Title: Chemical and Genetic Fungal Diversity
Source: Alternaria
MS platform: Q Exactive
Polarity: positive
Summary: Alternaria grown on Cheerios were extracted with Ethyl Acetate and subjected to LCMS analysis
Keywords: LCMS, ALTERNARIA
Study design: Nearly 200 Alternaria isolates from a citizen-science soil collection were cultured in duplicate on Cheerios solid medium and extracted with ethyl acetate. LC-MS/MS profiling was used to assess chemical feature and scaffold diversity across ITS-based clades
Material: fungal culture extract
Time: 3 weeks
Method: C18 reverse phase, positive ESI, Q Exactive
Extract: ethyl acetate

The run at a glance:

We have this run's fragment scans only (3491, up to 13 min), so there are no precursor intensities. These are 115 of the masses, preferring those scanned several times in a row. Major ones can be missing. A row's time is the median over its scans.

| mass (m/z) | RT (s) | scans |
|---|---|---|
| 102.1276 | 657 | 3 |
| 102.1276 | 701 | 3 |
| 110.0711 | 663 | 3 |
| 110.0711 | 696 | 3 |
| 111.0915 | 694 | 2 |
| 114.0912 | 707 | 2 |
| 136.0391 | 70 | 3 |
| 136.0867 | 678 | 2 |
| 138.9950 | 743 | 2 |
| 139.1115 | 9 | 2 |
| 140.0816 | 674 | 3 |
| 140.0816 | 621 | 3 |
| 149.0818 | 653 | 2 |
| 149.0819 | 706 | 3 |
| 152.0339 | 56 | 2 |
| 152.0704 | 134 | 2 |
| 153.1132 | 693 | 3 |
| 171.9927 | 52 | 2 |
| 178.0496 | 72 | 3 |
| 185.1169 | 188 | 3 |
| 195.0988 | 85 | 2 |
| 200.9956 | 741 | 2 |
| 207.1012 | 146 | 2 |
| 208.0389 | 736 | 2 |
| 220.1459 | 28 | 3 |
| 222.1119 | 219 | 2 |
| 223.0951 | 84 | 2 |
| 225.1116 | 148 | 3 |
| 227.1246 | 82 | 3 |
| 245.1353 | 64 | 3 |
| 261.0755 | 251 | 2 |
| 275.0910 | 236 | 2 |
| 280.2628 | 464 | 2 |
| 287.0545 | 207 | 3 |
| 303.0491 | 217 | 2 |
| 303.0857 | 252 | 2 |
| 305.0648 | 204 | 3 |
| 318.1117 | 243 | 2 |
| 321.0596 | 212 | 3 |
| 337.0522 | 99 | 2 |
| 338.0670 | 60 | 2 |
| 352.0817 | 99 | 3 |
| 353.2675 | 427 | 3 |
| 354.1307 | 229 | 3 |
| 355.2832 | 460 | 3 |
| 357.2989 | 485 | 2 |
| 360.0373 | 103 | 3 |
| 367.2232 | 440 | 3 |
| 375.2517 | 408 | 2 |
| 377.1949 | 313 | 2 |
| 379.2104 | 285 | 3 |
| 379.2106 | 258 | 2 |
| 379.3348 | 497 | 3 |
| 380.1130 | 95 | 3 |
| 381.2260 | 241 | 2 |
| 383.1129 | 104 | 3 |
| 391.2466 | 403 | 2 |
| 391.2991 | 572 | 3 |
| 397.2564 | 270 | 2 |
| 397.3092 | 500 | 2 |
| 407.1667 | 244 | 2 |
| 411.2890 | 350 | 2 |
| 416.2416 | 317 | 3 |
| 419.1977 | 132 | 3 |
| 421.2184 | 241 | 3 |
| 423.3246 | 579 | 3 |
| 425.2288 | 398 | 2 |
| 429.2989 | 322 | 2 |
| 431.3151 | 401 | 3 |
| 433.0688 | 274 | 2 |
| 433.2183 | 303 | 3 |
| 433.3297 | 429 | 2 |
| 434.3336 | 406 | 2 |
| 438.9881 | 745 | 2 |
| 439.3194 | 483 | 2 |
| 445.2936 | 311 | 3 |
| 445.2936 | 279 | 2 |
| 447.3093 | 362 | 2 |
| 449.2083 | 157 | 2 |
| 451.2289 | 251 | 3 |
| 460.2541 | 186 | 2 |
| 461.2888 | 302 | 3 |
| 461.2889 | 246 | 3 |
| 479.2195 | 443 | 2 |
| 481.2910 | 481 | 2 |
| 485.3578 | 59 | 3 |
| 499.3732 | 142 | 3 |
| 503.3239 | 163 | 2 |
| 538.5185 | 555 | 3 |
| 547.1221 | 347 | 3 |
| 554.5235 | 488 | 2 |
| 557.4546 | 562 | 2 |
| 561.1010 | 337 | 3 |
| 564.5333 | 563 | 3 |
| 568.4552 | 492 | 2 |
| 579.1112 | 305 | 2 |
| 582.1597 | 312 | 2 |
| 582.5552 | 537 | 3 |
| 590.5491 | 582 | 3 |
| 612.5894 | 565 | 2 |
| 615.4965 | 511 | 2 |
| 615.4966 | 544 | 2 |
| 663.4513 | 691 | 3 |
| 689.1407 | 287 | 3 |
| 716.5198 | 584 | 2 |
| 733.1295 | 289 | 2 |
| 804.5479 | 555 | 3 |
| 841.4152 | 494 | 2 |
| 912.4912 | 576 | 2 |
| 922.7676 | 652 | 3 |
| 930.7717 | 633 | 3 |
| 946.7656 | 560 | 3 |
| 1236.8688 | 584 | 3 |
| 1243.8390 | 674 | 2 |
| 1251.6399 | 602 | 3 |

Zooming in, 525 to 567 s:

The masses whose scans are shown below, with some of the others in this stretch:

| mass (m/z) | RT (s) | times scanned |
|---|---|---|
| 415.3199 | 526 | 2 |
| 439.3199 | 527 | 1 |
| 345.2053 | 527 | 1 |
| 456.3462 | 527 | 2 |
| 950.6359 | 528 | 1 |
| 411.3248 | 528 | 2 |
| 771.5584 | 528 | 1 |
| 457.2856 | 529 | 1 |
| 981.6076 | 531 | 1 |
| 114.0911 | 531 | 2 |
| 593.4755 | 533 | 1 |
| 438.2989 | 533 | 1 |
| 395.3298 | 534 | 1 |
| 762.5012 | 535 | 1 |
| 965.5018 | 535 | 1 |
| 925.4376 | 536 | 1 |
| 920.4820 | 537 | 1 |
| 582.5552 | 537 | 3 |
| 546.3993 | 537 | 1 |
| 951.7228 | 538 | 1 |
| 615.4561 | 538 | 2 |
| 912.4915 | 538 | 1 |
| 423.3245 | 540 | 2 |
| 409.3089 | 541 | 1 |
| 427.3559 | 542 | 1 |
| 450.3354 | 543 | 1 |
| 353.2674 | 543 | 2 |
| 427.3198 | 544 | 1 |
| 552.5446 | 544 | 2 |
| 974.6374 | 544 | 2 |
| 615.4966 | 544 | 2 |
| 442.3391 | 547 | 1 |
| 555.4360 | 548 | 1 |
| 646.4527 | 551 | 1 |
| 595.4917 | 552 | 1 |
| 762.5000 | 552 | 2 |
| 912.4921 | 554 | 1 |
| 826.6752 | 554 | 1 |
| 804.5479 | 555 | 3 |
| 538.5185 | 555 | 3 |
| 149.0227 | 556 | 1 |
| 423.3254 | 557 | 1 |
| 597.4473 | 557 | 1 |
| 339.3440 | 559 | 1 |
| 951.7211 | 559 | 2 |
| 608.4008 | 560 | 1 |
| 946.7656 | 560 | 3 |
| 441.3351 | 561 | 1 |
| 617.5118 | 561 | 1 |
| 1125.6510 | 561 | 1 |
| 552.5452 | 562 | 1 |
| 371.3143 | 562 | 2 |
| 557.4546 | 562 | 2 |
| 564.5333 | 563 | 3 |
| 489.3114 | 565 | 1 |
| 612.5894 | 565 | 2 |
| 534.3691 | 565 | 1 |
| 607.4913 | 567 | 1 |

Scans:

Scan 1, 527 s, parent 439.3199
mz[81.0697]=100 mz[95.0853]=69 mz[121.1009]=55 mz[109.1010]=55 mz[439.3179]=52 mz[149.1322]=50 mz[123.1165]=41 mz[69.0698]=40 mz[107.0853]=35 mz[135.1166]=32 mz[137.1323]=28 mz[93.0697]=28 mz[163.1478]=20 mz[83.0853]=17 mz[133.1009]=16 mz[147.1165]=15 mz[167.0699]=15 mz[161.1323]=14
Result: Ion formula C29H43O3+; adduct and structure open.
Assigned peaks:
439.3179 precursor
167.0699 C9H11O3+
163.1478 C12H19+
161.1323 C12H17+
149.1322 C11H17+
147.1165 C11H15+
137.1323 C10H17+
135.1166 C10H15+
133.1009 C10H13+
123.1165 C9H15+
109.1010 C8H13+
107.0853 C8H11+
95.0853 C7H11+
93.0697 C7H9+
83.0853 C6H11+
81.0697 C6H9+
69.0698 C5H9+

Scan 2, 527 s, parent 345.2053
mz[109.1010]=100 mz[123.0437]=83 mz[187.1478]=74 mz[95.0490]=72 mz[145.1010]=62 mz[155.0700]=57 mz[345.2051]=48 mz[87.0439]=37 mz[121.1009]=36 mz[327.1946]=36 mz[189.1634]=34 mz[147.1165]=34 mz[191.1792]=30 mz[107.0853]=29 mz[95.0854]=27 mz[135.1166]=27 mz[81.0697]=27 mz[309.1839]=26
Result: Ion formula C21H29O4+; adduct and structure open.
Assigned peaks:
345.2051 precursor
327.1946 C21H27O3+ loss of H2O
309.1839 C21H25O2+ loss of 2 H2O
191.1792 C14H23+ loss of C7H6O4
189.1634 C14H21+ loss of C7H8O4
187.1478 C14H19+ loss of C7H10O4
155.0700 C8H11O3+ loss of C13H18O
147.1165 C11H15+ loss of C10H14O4
145.1010 C11H13+
135.1166 C10H15+
123.0437 C7H7O2+
109.1010 C8H13+
107.0853 C8H11+
95.0854 C7H11+
95.0490 C6H7O+
87.0439 C4H7O2+
81.0697 C6H9+

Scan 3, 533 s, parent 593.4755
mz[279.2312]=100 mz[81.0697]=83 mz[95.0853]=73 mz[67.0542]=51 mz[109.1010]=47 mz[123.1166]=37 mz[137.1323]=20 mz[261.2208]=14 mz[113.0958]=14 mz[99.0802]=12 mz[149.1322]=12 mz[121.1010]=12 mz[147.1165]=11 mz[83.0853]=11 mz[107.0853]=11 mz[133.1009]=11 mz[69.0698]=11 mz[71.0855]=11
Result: Ion formula C36H65O6+; adduct and structure open.
Assigned peaks:
279.2312 C18H31O2+
261.2208 C18H29O+
149.1322 C11H17+
147.1165 C11H15+
137.1323 C10H17+
133.1009 C10H13+
123.1166 C9H15+
113.0958 C7H13O+
109.1010 C8H13+
107.0853 C8H11+
99.0802 C6H11O+
95.0853 C7H11+
83.0853 C6H11+
81.0697 C6H9+
71.0855 C5H11+
69.0698 C5H9+
67.0542 C5H7+

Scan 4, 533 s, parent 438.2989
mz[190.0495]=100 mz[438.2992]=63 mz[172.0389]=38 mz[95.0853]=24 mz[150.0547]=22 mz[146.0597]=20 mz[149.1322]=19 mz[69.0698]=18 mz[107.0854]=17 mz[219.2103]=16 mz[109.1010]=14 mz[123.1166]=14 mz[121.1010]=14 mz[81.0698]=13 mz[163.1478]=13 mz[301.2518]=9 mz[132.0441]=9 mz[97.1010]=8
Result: Likely formula C28H39NO3 ([M+H]+, ion C28H40NO3+).
Assigned peaks:
438.2992 precursor
301.2518 C21H33O+ loss of C7H7NO2
219.2103 C16H27+
190.0495 C10H8NO3+
172.0389 C10H6NO2+
163.1478 C12H19+
150.0547 C8H8NO2+
149.1322 C11H17+
146.0597 C9H8NO+
132.0441 C8H6NO+
123.1166 C9H15+
109.1010 C8H13+
107.0854 C8H11+
97.1010 C7H13+
95.0853 C7H11+
81.0698 C6H9+
69.0698 C5H9+

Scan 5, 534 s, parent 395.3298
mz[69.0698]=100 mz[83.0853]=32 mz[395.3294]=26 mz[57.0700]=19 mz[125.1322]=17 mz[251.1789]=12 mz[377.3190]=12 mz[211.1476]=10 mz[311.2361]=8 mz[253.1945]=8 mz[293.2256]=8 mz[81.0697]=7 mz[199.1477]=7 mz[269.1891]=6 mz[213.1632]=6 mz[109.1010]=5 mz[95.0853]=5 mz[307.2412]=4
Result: Ion formula C28H43O+; adduct and structure open.
Assigned peaks:
395.3294 precursor
377.3190 C28H41+ loss of H2O
311.2361 C22H31O+ loss of C6H12
307.2412 C23H31+ loss of C5H12O
293.2256 C22H29+ loss of C6H14O
269.1891 C19H25O+ loss of C9H18
253.1945 C19H25+ loss of C9H18O
251.1789 C19H23+ loss of C9H20O
213.1632 C16H21+ loss of C12H22O
211.1476 C16H19+ loss of C12H24O
199.1477 C15H19+ loss of C13H24O
125.1322 C9H17+
109.1010 C8H13+
95.0853 C7H11+
83.0853 C6H11+
81.0697 C6H9+
69.0698 C5H9+
57.0700 C4H9+

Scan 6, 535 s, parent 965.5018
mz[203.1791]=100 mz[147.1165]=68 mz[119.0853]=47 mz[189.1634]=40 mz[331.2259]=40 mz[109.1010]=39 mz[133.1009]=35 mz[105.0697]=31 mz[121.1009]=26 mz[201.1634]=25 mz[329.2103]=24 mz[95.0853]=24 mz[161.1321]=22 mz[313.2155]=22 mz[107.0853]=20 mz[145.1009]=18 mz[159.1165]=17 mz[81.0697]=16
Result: Fragments with one fitting formula: 161.1321 C12H17+, 159.1165 C12H15+, 147.1165 C11H15+, 145.1009 C11H13+, 133.1009 C10H13+, 119.0853 C9H11+, 109.1010 C8H13+, 107.0853 C8H11+, 105.0697 C8H9+, 95.0853 C7H11+, 81.0697 C6H9+.

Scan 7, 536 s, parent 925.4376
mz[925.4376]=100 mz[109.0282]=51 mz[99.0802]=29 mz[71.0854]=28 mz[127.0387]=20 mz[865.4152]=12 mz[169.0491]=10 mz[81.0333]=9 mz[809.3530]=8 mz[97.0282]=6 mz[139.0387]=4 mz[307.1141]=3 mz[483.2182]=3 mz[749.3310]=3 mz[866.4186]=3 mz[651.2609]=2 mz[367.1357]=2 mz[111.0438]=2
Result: Likely formula C44H70O19 ([M+Na]+, ion C44H70NaO19+).
Assigned peaks:
925.4376 precursor
865.4152 C42H66NaO17+ loss of C2H4O2
809.3530 C38H58NaO17+ loss of C6H12O2
651.2609 C30H44NaO14+
483.2182 C22H36NaO10+
307.1141 C14H20NaO6+
169.0491 C8H9O4+
139.0387 C7H7O3+
127.0387 C6H7O3+
109.0282 C6H5O2+
99.0802 C6H11O+
97.0282 C5H5O2+
81.0333 C5H5O+
71.0854 C5H11+

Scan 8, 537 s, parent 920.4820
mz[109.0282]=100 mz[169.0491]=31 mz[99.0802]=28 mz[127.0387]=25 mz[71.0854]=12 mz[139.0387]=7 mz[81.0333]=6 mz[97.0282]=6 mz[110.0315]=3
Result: Comes out with scan 7, and the two masses fit one molecule, C44H70O19, as [M+Na]+ there and [M+NH4]+ here. That would make the ion C44H74NO19+.
Assigned peaks:
169.0491 C8H9O4+
139.0387 C7H7O3+
127.0387 C6H7O3+
109.0282 C6H5O2+
99.0802 C6H11O+
97.0282 C5H5O2+
81.0333 C5H5O+
71.0854 C5H11+

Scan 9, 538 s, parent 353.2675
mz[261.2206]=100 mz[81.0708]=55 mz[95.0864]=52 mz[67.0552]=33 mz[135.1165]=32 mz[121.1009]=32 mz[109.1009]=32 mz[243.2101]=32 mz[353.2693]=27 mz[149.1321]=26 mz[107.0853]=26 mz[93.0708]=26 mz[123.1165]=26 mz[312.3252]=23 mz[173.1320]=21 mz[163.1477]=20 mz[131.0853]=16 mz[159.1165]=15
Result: Ion formula C21H37O4+; adduct and structure open.
Assigned peaks:
353.2693 precursor
261.2206 C18H29O+ loss of C3H8O3
243.2101 C18H27+
173.1320 C13H17+
163.1477 C12H19+ loss of C9H18O4
159.1165 C12H15+
149.1321 C11H17+
135.1165 C10H15+
131.0853 C10H11+
123.1165 C9H15+
109.1009 C8H13+
107.0853 C8H11+

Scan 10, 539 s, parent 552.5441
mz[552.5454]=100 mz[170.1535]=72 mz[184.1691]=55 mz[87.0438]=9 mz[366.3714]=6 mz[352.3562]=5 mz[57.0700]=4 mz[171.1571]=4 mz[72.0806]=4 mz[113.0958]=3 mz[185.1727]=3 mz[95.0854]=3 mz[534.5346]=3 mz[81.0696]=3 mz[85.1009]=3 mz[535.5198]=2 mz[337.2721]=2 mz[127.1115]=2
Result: Likely formula C34H69N3O2 ([M+H]+, ion C34H70N3O2+). Class: Fatty Acyls.
Chance of each structure for C34H69N3O2 [M+H]+:
CCCCCCCCCCCCCCCCCCCC(=O)NCCCCNCCCNC(=O)CCCCCC (in silico): 0.12
none of these: 0.88
Assigned peaks:
552.5454 precursor
366.3714 C24H48NO+ loss of C10H22N2O
352.3562 C23H46NO+
184.1691 C11H22NO+
170.1535 C10H20NO+
113.0958 C7H13O+
95.0854 C7H11+
87.0438 C4H7O2+
72.0806 C4H10N+
57.0700 C4H9+

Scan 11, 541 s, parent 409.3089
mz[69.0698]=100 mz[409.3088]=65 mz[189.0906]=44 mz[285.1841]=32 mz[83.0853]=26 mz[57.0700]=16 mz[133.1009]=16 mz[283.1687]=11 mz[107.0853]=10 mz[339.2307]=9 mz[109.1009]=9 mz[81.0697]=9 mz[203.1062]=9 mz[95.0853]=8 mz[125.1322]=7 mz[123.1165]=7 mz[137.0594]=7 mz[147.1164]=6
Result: Ion formula C28H41O2+; adduct and structure open.
Assigned peaks:
409.3088 precursor
339.2307 C23H31O2+ loss of C5H10
285.1841 C19H25O2+ loss of C9H16
283.1687 C19H23O2+ loss of C9H18
203.1062 C13H15O2+
189.0906 C12H13O2+
147.1164 C11H15+
137.0594 C8H9O2+
133.1009 C10H13+
125.1322 C9H17+
123.1165 C9H15+
109.1009 C8H13+
107.0853 C8H11+
95.0853 C7H11+
83.0853 C6H11+
81.0697 C6H9+
69.0698 C5H9+
57.0700 C4H9+

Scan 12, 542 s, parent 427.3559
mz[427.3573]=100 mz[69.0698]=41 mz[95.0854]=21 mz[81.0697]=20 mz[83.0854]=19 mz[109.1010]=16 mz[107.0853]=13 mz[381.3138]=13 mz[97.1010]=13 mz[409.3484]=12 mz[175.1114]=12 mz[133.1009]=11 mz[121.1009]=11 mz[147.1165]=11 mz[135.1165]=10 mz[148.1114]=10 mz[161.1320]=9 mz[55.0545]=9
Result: Likely formula C29H46O2 ([M+H]+, ion C29H47O2+). Class: Steroids and steroid derivatives.
Assigned peaks:
427.3573 precursor
381.3138 C27H41O+ loss of C2H6O
175.1114 C12H15O+
161.1320 C12H17+
147.1165 C11H15+
135.1165 C10H15+
133.1009 C10H13+
109.1010 C8H13+
107.0853 C8H11+
97.1010 C7H13+
95.0854 C7H11+
83.0854 C6H11+
81.0697 C6H9+
69.0698 C5H9+
55.0545 C4H7+

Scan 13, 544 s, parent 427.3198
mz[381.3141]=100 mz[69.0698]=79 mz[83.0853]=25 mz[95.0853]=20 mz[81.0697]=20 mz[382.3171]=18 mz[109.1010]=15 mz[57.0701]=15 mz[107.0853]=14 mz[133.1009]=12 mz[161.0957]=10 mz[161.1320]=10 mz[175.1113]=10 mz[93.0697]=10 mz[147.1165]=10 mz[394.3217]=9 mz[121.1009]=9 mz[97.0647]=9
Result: Likely formula C28H42O3 ([M+H]+, ion C28H43O3+).
Assigned peaks:
381.3141 C27H41O+ loss of CH2O2
175.1113 C12H15O+
161.1320 C12H17+
161.0957 C11H13O+
147.1165 C11H15+
133.1009 C10H13+
109.1010 C8H13+
107.0853 C8H11+
97.0647 C6H9O+
95.0853 C7H11+
93.0697 C7H9+
83.0853 C6H11+
81.0697 C6H9+
69.0698 C5H9+
57.0701 C4H9+

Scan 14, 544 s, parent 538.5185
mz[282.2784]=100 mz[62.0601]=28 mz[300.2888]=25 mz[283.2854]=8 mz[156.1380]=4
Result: Likely formula C34H67NO3 ([M+H]+, ion C34H68NO3+).
Chance of each structure for C34H67NO3 [M+H]+:
2-(hexadecanoylamino)ethyl hexadecanoate, CCCCCCCCCCCCCCCC(=O)NCCOC(=O)CCCCCCCCCCCCCCC: 0.15
N-hexadecanoyl-N-(2-hydroxyethyl)hexadecanamide, CCCCCCCCCCCCCCCC(=O)N(CCO)C(=O)CCCCCCCCCCCCCCC: 0.15
2-(2-heptylnonanoylamino)ethyl 2-hexyldecanoate, CCCCCCCCC(CCCCCC)C(=O)OCCNC(=O)C(CCCCCCC)CCCCCCC: 0.04
none of these: 0.66
Assigned peaks:
300.2888 C18H38NO2+
282.2784 C18H36NO+
62.0601 C2H8NO+

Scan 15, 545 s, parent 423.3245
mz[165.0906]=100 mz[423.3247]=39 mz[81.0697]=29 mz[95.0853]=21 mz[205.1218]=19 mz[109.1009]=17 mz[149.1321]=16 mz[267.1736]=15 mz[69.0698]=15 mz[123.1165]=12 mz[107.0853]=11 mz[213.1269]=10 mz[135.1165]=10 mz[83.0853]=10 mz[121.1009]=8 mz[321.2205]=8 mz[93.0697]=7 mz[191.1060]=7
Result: Ion formula C29H43O2+; adduct and structure open.
Assigned peaks:
423.3247 precursor
321.2205 C23H29O+ loss of C6H14O
267.1736 C19H23O+ loss of C10H20O
213.1269 C15H17O+
205.1218 C13H17O2+
191.1060 C12H15O2+
165.0906 C10H13O2+
149.1321 C11H17+
135.1165 C10H15+
123.1165 C9H15+
109.1009 C8H13+
107.0853 C8H11+
95.0853 C7H11+
93.0697 C7H9+
83.0853 C6H11+
81.0697 C6H9+
69.0698 C5H9+

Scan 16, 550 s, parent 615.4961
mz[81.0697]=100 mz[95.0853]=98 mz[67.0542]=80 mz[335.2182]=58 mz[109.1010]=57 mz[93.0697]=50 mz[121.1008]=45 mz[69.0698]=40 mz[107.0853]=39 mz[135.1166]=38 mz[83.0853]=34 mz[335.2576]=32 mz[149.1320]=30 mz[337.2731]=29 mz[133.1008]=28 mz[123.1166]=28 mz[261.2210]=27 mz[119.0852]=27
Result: Ion formula C39H67O5+; adduct and structure open.
Assigned peaks:
337.2731 C21H37O3+
335.2576 C21H35O3+
261.2210 C18H29O+
149.1320 C11H17+
135.1166 C10H15+
133.1008 C10H13+
123.1166 C9H15+
119.0852 C9H11+
109.1010 C8H13+
107.0853 C8H11+
95.0853 C7H11+
93.0697 C7H9+
83.0853 C6H11+
81.0697 C6H9+
69.0698 C5H9+
67.0542 C5H7+

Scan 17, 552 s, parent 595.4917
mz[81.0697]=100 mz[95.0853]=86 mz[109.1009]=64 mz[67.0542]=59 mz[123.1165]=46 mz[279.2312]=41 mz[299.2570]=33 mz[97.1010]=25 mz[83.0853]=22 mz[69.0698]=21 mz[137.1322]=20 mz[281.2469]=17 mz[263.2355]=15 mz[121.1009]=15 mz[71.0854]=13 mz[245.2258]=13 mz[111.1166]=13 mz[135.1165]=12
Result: Best ion formula, uncertain: C36H67O6+.
Assigned peaks:
299.2570 C18H35O3+
281.2469 C18H33O2+
279.2312 C18H31O2+
263.2355 C18H31O+
245.2258 C18H29+
137.1322 C10H17+
135.1165 C10H15+
123.1165 C9H15+
111.1166 C8H15+
109.1009 C8H13+
97.1010 C7H13+
95.0853 C7H11+
83.0853 C6H11+
81.0697 C6H9+
71.0854 C5H11+
69.0698 C5H9+
67.0542 C5H7+

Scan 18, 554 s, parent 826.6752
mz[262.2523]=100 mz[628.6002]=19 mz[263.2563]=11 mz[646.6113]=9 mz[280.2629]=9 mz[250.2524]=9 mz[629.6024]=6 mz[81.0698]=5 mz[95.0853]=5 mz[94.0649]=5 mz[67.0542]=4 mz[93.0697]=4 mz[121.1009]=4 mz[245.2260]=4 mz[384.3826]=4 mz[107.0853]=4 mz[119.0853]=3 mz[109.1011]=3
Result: Likely formula C48H91NO9 ([M+H]+, ion C48H92NO9+).
Assigned peaks:
646.6113 C42H80NO3+ loss of C6H12O6
628.6002 C42H78NO2+ loss of C6H14O7
280.2629 C18H34NO+
262.2523 C18H32N+
250.2524 C17H32N+
245.2260 C18H29+
95.0853 C7H11+
94.0649 C6H8N+
93.0697 C7H9+
81.0698 C6H9+
67.0542 C5H7+

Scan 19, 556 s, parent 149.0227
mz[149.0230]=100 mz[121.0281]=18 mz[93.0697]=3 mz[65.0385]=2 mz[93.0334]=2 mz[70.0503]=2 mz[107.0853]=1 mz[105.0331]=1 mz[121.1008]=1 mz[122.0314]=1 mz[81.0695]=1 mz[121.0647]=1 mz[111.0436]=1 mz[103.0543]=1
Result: Ion formula C8H5O3+; adduct and structure open.
Assigned peaks:
149.0230 precursor
121.0281 C7H5O2+ loss of CO
105.0331 C7H5O+ loss of CO2
93.0334 C6H5O+ loss of C2O2
65.0385 C5H5+ loss of C3O3

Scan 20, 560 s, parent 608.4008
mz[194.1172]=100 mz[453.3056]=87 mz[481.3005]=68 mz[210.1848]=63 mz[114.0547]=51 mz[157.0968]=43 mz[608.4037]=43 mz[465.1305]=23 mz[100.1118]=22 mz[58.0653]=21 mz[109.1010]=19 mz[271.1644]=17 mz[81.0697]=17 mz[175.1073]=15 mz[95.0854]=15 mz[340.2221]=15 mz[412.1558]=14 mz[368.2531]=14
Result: Likely formula C31H53N5O7 ([M+H]+, ion C31H54N5O7+).
Chance of each structure for C31H53N5O7 [M+H]+:
CCC(C)C1NC(=O)C2CCCN2C(=O)C(C(C)CC)OC(=O)CCNC(=O)C(C)N(C)C(=O)C(C(C)CC)N(C)C1=O: 0.10
CCC(C)C1N=C(O)C2CCCN2C(=O)C(CC(C)C)OC(=O)CCN=C(O)C(C)N(C)C(=O)C(C(C)CC)N(C)C1=O: 0.06
none of these: 0.84
Assigned peaks:
608.4037 precursor
481.3005 C24H41N4O6+ loss of C7H13NO
453.3056 C23H41N4O5+ loss of C8H13NO2
368.2531 C19H34N3O4+
340.2221 C17H30N3O4+
271.1644 C13H23N2O4+
210.1848 C13H24NO+
194.1172 C11H16NO2+
175.1073 C7H15N2O3+
157.0968 C7H13N2O2+
114.0547 C5H8NO2+
109.1010 C8H13+
100.1118 C6H14N+
95.0854 C7H11+
81.0697 C6H9+
58.0653 C3H8N+

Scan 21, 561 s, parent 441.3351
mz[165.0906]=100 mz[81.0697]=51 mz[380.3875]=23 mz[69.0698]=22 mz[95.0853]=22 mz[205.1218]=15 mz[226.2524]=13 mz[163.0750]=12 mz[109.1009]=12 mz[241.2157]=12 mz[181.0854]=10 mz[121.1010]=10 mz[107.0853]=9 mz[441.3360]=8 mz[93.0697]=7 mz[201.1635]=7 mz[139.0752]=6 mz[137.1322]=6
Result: Ion formula C29H45O3+; adduct and structure open. Class: Prenol lipids.
Assigned peaks:
441.3360 precursor
241.2157 C15H29O2+
205.1218 C13H17O2+
201.1635 C15H21+
181.0854 C10H13O3+
165.0906 C10H13O2+
163.0750 C10H11O2+
139.0752 C8H11O2+
137.1322 C10H17+
109.1009 C8H13+
107.0853 C8H11+
95.0853 C7H11+
93.0697 C7H9+
81.0697 C6H9+
69.0698 C5H9+

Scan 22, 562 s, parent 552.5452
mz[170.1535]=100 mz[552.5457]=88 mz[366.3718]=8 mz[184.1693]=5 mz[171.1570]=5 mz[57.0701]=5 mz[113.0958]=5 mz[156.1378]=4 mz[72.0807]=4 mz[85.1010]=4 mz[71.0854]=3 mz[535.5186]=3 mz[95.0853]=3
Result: Likely formula C34H69N3O2 ([M+H]+, ion C34H70N3O2+).
Chance of each structure for C34H69N3O2 [M+H]+:
CCCCCCCCCCCCCCCCCCCC(=O)NCCCCNCCCNC(=O)CCCCCC (in silico): 0.12
none of these: 0.88
Assigned peaks:
552.5457 precursor
366.3718 C24H48NO+ loss of C10H22N2O
184.1693 C11H22NO+
170.1535 C10H20NO+
156.1378 C9H18NO+
113.0958 C7H13O+
57.0701 C4H9+

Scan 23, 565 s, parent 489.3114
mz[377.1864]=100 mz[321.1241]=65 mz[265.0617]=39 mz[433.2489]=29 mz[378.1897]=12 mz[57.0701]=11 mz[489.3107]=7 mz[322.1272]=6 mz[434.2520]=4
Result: Likely formula C29H45O4P ([M+H]+, ion C29H46O4P+). Class: Organic phosphoric acids and derivatives.
Assigned peaks:
489.3107 precursor
433.2489 C25H38O4P+ loss of C4H8
377.1864 C21H30O4P+ loss of C8H16
321.1241 C17H22O4P+ loss of C12H24
265.0617 C13H14O4P+
57.0701 C4H9+

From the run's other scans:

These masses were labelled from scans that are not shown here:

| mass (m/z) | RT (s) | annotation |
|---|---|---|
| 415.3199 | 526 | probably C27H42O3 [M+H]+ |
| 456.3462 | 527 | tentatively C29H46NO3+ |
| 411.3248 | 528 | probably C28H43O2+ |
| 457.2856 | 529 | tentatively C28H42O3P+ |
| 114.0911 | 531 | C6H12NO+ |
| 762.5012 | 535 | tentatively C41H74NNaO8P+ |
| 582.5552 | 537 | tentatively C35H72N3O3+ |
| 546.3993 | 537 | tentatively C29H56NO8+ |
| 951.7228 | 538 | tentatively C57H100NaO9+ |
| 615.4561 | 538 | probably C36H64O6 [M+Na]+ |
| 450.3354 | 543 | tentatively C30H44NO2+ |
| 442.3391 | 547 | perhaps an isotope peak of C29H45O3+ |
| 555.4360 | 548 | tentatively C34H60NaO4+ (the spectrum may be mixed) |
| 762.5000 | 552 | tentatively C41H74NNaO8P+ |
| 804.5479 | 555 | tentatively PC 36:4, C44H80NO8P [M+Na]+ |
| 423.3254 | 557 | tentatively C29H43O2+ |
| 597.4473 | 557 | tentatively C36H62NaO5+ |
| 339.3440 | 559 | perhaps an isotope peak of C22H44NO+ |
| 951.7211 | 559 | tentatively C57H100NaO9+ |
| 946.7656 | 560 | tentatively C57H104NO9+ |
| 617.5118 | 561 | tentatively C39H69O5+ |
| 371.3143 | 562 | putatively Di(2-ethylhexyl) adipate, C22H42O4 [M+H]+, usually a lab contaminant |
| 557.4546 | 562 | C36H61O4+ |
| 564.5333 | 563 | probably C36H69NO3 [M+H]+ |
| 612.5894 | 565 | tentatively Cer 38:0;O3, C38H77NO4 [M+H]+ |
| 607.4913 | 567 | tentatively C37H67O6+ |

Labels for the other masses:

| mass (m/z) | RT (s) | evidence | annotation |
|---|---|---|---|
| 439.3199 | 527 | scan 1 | C29H43O3+ |
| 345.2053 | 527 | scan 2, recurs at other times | C21H29O4+ (perhaps background, or a peak's tail) |
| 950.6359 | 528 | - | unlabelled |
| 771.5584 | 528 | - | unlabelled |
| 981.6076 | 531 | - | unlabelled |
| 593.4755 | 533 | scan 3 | C36H65O6+ |
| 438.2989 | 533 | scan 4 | probably C28H39NO3 [M+H]+ |
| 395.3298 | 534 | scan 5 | C28H43O+ |
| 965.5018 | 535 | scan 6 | unlabelled |
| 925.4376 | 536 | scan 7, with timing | probably [M+Na]+ of the molecule that gives 920.4820 (C44H70O19) |
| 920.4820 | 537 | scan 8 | probably C44H70O19 [M+NH4]+ |
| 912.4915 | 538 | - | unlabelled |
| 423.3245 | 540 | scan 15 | C29H43O2+ |
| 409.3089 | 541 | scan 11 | C28H41O2+ |
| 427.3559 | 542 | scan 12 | probably C29H46O2 [M+H]+ |
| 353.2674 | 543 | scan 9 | C21H37O4+ |
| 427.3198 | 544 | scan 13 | probably C28H42O3 [M+H]+ |
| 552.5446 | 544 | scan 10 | probably C34H69N3O2 [M+H]+ |
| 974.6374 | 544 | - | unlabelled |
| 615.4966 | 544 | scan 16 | C39H67O5+ |
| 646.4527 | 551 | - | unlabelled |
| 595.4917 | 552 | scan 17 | tentatively C36H67O6+ |
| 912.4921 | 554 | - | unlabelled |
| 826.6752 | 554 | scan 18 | probably C48H91NO9 [M+H]+ |
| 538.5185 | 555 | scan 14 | probably C34H67NO3 [M+H]+ |
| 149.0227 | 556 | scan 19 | C8H5O3+ |
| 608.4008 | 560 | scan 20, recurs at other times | probably C31H53N5O7 [M+H]+ (perhaps background, or a peak's tail) |
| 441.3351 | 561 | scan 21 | C29H45O3+ |
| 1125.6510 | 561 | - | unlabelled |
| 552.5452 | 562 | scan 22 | probably C34H69N3O2 [M+H]+ |
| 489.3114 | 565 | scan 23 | probably C29H45O4P [M+H]+ |
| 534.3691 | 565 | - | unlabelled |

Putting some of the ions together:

- At 537 s, 2 masses probably come from one molecule, C44H70O19: 920.4820 [M+NH4]+ and 925.4376 [M+Na]+.